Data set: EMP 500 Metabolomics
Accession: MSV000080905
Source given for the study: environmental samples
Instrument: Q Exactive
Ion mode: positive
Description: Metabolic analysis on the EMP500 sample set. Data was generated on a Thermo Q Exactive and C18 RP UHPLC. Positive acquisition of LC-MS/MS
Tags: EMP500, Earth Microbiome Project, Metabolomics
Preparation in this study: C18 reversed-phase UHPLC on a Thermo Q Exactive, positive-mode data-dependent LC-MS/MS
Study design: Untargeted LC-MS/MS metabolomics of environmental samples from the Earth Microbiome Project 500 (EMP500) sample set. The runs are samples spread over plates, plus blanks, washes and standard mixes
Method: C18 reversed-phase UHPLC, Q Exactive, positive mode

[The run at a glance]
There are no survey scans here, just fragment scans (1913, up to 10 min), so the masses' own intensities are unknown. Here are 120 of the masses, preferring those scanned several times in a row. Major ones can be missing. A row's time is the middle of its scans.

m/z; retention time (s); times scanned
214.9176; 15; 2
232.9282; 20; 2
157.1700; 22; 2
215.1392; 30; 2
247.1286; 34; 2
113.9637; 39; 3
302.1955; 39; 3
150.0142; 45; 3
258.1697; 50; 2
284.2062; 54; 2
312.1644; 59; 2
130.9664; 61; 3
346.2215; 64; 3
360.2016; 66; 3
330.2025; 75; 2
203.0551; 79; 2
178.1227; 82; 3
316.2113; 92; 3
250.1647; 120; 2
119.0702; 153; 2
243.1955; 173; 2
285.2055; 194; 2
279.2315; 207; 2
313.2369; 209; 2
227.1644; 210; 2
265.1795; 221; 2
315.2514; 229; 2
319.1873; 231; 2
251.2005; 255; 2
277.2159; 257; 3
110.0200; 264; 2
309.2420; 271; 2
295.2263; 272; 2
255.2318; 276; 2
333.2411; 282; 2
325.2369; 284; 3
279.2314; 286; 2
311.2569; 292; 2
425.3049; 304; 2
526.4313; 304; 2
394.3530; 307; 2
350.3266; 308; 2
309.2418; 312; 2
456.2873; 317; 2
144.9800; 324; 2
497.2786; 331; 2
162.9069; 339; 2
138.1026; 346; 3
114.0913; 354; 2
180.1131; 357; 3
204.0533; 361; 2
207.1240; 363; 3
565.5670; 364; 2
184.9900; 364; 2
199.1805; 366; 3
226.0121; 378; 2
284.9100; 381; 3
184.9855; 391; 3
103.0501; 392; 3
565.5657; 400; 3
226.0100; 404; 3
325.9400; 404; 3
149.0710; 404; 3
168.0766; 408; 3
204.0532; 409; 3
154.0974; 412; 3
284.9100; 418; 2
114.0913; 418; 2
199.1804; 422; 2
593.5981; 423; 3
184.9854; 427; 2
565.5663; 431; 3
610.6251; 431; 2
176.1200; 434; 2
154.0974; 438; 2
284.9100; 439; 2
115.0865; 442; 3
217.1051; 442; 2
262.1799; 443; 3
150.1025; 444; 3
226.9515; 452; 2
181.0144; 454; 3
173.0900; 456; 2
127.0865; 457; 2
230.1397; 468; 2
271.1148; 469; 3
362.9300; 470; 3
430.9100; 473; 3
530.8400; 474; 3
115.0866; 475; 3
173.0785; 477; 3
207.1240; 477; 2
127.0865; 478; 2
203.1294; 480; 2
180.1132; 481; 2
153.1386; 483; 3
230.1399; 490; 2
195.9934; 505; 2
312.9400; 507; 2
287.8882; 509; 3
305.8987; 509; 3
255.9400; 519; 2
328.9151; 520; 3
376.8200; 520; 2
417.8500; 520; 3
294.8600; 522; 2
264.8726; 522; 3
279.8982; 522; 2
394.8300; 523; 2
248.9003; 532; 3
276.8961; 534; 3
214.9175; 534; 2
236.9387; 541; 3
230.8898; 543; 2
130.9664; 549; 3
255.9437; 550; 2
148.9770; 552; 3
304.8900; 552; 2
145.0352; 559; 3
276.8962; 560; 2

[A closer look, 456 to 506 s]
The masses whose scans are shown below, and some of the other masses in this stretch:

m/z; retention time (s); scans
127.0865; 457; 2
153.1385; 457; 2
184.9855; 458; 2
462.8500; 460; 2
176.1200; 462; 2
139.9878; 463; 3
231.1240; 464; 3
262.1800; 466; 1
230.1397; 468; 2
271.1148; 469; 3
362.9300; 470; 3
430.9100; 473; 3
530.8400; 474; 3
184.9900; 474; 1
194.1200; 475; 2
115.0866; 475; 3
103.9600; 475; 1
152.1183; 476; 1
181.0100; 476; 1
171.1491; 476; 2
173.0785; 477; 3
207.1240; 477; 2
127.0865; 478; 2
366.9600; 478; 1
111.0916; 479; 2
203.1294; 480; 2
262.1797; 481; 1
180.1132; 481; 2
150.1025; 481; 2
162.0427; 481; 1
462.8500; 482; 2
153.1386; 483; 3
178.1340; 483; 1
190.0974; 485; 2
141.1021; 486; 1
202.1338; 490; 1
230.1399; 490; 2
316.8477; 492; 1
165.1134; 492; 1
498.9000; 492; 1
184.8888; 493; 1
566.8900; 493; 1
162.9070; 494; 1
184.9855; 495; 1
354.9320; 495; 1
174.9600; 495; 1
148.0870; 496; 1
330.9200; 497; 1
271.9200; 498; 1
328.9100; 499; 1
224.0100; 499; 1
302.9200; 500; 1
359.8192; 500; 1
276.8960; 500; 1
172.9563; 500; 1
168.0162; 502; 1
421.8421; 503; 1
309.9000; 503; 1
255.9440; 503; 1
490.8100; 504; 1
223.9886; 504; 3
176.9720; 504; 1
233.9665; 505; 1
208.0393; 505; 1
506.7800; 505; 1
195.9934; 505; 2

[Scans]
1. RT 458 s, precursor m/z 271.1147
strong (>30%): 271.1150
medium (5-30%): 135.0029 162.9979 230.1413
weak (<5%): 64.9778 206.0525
Likely inorganic or metal-containing ion. A better scan would help confirm this. Estimated probability 0.78.

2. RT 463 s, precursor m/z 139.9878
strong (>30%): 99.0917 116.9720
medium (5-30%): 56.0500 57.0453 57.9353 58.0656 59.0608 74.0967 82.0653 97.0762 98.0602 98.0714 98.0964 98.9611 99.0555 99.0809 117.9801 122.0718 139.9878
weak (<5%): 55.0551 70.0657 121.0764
Formula: undetermined. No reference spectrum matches.

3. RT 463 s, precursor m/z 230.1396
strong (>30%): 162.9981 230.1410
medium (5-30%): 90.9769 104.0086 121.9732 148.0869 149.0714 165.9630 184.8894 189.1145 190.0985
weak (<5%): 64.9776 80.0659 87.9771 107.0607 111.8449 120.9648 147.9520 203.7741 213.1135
Ion formula probably C12H16N5+. A better scan would help confirm this.

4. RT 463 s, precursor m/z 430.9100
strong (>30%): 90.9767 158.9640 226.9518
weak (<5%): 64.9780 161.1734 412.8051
Likely salt cluster ion. Estimated probability 0.80.

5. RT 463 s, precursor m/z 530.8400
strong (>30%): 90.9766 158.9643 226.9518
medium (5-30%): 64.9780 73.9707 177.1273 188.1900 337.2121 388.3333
Probably not a sample metabolite as such: salt cluster ion, C5H9O12Cl2Na7K+. Estimated probability 0.85.

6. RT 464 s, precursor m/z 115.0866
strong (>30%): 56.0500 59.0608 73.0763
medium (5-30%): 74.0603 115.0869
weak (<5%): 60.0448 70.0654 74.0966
Ion C5H11N2O+, likely [M+H]+ of C5H10N2O; structure open. Estimated probability 0.90.
Chance of each structure for C5H10N2O [M+H]+: N-(1-aminopropylidene)acetamide, CCC(N)=NC(C)=O (10%) | N-ethanimidoyl-N-methylacetamide, CC(=N)N(C)C(C)=O (5%) | something else (85%)
Peak formulas, by exact mass: 115.0869: C5H11N2O+ precursor | 74.0603: C3H8NO+ (C2H3N lost) | 73.0763: C3H9N2+ (C2H2O lost) | 70.0654: C4H8N+ (CH3NO lost) | 60.0448: C2H6NO+ (C3H5N lost) | 59.0608: C2H7N2+ (C3H4O lost) | 56.0500: C3H6N+ (C2H5NO lost)

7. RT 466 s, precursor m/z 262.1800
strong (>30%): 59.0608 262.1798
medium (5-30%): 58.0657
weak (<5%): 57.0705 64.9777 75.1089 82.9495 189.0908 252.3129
Ion formula C16H24NO2+; adduct and structure open. A better scan would help confirm this.

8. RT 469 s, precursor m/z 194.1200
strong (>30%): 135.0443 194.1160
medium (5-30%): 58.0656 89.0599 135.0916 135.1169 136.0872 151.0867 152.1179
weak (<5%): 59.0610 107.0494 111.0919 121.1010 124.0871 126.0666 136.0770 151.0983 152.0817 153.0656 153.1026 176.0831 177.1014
Fragments with one fitting formula: 89.0599 C4H9O2+, 58.0656 C3H8N+. Often a marker: 89.0599 (polyethylene glycol unit); isomers are possible. Formula: undetermined. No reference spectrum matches.

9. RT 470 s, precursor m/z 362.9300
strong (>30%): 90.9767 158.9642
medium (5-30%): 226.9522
Likely salt cluster ion. Estimated probability 0.97.

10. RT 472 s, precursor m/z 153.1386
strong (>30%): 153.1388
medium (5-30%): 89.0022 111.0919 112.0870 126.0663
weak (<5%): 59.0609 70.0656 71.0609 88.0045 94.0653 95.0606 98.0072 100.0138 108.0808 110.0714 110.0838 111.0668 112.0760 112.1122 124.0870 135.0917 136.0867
Ion formula probably C9H17N2+.

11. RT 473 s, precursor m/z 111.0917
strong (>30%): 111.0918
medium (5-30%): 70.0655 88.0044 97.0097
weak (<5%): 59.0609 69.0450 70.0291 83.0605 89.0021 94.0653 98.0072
Ion formula C6H11N2+; adduct and structure open.

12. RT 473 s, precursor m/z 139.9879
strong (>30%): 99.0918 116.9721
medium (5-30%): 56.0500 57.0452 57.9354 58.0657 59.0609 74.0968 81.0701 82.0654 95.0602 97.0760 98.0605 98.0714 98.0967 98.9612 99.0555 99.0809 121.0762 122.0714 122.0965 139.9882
Formula: undetermined. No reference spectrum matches.

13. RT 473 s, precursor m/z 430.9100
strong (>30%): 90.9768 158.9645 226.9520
Likely salt cluster ion. Estimated probability 0.80.

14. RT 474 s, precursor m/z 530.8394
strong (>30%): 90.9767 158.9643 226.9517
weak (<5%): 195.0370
Probably not a sample metabolite as such: salt cluster ion, C5H9O12Cl2Na7K+. Estimated probability 0.85.

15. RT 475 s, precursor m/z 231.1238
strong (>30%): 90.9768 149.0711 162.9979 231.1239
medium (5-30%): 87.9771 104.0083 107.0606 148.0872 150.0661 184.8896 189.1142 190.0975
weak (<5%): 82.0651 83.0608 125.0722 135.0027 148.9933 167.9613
Ion formula C12H15N4O+; adduct and structure open. A better scan would help confirm this. Estimated probability 0.97.
Peak formulas, by exact mass: 231.1239: C12H15N4O+ precursor | 190.0975: C10H12N3O+ (C2H3N lost) | 189.1142: C10H13N4+ (C2H2O lost) | 150.0661: C7H8N3O+ (C5H7N lost) | 149.0711: C8H9N2O+ (C4H6N2 lost) | 148.0872: C8H10N3+ (C4H5NO lost) | 107.0606: C6H7N2+

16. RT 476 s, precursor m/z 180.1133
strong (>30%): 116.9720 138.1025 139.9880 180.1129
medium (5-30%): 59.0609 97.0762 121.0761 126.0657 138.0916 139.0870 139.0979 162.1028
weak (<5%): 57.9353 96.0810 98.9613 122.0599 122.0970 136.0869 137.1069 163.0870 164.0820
Ion C9H14N3O+, likely [M+H]+ of C9H13N3O; structure open.

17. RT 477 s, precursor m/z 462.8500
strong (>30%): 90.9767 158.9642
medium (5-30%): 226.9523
Probably not a sample metabolite as such: salt cluster ion, C4H8O10Cl2Na6K+. Estimated probability 0.87.

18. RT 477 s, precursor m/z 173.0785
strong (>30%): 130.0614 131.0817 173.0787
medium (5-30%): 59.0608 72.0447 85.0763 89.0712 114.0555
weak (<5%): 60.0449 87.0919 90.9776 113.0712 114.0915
Fragments with one fitting formula: 131.0817 C5H11N2O2+, 114.0555 C5H8NO2+. Formula: undetermined. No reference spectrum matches.

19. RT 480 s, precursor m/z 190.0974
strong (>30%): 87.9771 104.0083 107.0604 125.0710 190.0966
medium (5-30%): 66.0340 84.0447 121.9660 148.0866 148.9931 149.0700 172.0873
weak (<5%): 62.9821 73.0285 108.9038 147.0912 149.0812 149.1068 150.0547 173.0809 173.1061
Ion formula probably C10H12N3O+. Estimated probability 0.66.
Chance of each structure for C10H11N3O [M+H]+: Cc1cc(C)n2c(=O)cc(C)nc2n1 (in silico) (11%) | something else (89%)
Peak formulas, by exact mass: 190.0966: C10H12N3O+ precursor | 172.0873: C10H10N3+ (H2O lost) | 148.0866: C8H10N3+ (C2H2O lost) | 147.0912: C9H11N2+ (HNCO lost) | 125.0710: C6H9N2O+ (C4H3N lost) | 107.0604: C6H7N2+ (C4H5NO lost) | 84.0447: C4H6NO+ | 66.0340: C4H4N+

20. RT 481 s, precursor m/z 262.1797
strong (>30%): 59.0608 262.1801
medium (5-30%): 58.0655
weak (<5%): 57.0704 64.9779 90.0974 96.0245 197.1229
Ion formula C16H24NO2+; adduct and structure open. A better scan would help confirm this.

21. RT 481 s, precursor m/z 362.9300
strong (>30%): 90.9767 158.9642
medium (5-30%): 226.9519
Likely salt cluster ion. Estimated probability 0.97.

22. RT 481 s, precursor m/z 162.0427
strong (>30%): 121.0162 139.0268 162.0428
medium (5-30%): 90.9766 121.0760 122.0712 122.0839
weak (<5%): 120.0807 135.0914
Formula: undetermined. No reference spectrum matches.

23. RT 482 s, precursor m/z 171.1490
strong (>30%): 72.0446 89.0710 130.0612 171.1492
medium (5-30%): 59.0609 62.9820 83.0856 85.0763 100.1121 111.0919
Ion C9H19N2O+, likely [M+H]+ of C9H18N2O; structure open. Estimated probability 0.90.
Chance of each structure for C9H18N2O [M+H]+: 3-amino-N-cyclohexylpropanamide, NCCC(=O)NC1CCCCC1 (21%) | 3-amino-N-(1-methylcyclopentyl)propanamide, CC1(NC(=O)CCN)CCCC1 (5%) | 2-amino-N-cyclohexylpropanamide, CC(N)C(=O)NC1CCCCC1 (3%) | 3-Cyclohexyl-1,1-dimethylurea, CN(C)C(=O)NC1CCCCC1 (3%) | something else (68%)
Peak formulas, by exact mass: 171.1492: C9H19N2O+ precursor | 111.0919: C6H11N2+ (C3H8O lost) | 100.1121: C6H14N+ (C3H5NO lost) | 89.0710: C3H9N2O+ (C6H10 lost) | 85.0763: C4H9N2+ (C5H10O lost) | 83.0856: C6H11+ (C3H8N2O lost) | 72.0446: C3H6NO+ (C6H13N lost) | 59.0609: C2H7N2+

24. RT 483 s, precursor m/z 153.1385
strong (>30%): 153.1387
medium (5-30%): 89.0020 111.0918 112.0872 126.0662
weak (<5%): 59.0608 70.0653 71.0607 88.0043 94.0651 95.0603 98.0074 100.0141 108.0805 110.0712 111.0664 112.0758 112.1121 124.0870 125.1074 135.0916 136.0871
Ion formula probably C9H17N2+.

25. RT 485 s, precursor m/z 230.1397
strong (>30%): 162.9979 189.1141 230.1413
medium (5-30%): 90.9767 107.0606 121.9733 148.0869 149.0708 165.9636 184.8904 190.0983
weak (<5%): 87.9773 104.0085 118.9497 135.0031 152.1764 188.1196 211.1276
Ion formula probably C12H16N5+. A better scan would help confirm this.

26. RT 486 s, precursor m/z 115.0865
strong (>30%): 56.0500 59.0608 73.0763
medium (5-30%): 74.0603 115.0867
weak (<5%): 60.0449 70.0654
Ion C5H11N2O+, likely [M+H]+ of C5H10N2O; structure open. Estimated probability 0.90.
Chance of each structure for C5H10N2O [M+H]+: N-(1-aminopropylidene)acetamide, CCC(N)=NC(C)=O (10%) | N-ethanimidoyl-N-methylacetamide, CC(=N)N(C)C(C)=O (5%) | something else (85%)
Peak formulas, by exact mass: 115.0867: C5H11N2O+ precursor | 74.0603: C3H8NO+ (C2H3N lost) | 73.0763: C3H9N2+ (C2H2O lost) | 70.0654: C4H8N+ (CH3NO lost) | 60.0449: C2H6NO+ (C3H5N lost) | 59.0608: C2H7N2+ (C3H4O lost) | 56.0500: C3H6N+ (C2H5NO lost)

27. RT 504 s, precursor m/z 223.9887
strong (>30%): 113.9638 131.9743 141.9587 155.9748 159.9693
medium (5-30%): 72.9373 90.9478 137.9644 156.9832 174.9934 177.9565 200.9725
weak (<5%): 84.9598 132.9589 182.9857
Likely inorganic or metal-containing ion. Estimated probability 0.80.

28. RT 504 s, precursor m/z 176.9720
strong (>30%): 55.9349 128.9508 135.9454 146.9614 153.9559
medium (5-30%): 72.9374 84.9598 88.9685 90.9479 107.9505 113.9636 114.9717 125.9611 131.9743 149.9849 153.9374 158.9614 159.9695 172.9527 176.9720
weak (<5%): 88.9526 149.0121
Likely inorganic or metal-containing ion. Estimated probability 0.80.

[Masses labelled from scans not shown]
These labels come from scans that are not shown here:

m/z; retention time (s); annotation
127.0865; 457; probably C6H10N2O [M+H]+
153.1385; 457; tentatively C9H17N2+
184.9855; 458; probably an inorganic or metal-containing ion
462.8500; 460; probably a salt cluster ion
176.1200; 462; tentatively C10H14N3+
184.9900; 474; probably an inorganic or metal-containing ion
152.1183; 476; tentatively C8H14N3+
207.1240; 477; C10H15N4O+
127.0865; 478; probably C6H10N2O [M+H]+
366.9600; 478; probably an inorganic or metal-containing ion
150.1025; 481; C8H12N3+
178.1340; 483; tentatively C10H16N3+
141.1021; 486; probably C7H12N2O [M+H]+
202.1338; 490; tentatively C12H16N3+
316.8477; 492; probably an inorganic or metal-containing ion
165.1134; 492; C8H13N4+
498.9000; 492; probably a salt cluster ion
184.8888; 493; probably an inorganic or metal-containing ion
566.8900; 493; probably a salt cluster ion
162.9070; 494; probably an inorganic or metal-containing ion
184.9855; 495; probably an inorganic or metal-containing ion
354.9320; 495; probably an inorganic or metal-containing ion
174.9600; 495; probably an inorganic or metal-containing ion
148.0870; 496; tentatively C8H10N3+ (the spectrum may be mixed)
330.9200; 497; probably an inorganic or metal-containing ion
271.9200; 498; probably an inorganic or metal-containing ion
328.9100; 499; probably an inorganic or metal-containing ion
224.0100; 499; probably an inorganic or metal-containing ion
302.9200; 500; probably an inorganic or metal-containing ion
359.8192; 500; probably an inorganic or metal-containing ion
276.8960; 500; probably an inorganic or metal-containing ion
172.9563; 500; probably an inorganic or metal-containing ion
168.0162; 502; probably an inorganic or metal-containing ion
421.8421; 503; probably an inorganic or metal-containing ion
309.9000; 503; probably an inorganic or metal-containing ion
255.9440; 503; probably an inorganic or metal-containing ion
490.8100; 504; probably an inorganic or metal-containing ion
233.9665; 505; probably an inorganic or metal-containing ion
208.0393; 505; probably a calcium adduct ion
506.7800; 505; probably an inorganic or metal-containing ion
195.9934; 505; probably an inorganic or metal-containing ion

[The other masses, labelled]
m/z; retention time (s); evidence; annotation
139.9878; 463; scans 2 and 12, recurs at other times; unassigned (perhaps background, or a peak's tail)
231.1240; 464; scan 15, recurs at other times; probably C12H15N4O+ (perhaps background, or a peak's tail)
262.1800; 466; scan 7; probably C16H24NO2+
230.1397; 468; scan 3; tentatively C12H16N5+
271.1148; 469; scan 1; probably an inorganic or metal-containing ion
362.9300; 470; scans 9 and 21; probably a salt cluster ion
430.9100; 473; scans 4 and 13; probably a salt cluster ion
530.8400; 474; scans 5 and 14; probably a salt cluster ion
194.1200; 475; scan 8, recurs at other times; unassigned (perhaps background, or a peak's tail)
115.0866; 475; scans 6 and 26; probably C5H10N2O [M+H]+
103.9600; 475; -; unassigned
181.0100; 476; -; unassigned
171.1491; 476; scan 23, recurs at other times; probably C9H18N2O [M+H]+ (perhaps background, or a peak's tail)
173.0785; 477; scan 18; unassigned
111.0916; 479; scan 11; probably C6H11N2+
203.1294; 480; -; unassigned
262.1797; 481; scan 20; probably C16H24NO2+
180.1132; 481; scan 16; probably C9H13N3O [M+H]+
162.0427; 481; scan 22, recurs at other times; unassigned (perhaps background, or a peak's tail)
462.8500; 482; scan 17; probably a salt cluster ion
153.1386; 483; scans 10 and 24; tentatively C9H17N2+
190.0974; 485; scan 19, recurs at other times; tentatively C10H12N3O+ (perhaps background, or a peak's tail)
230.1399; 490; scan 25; tentatively C12H16N5+
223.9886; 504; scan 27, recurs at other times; probably an inorganic or metal-containing ion (perhaps background, or a peak's tail)
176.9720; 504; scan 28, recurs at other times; probably an inorganic or metal-containing ion (perhaps background, or a peak's tail)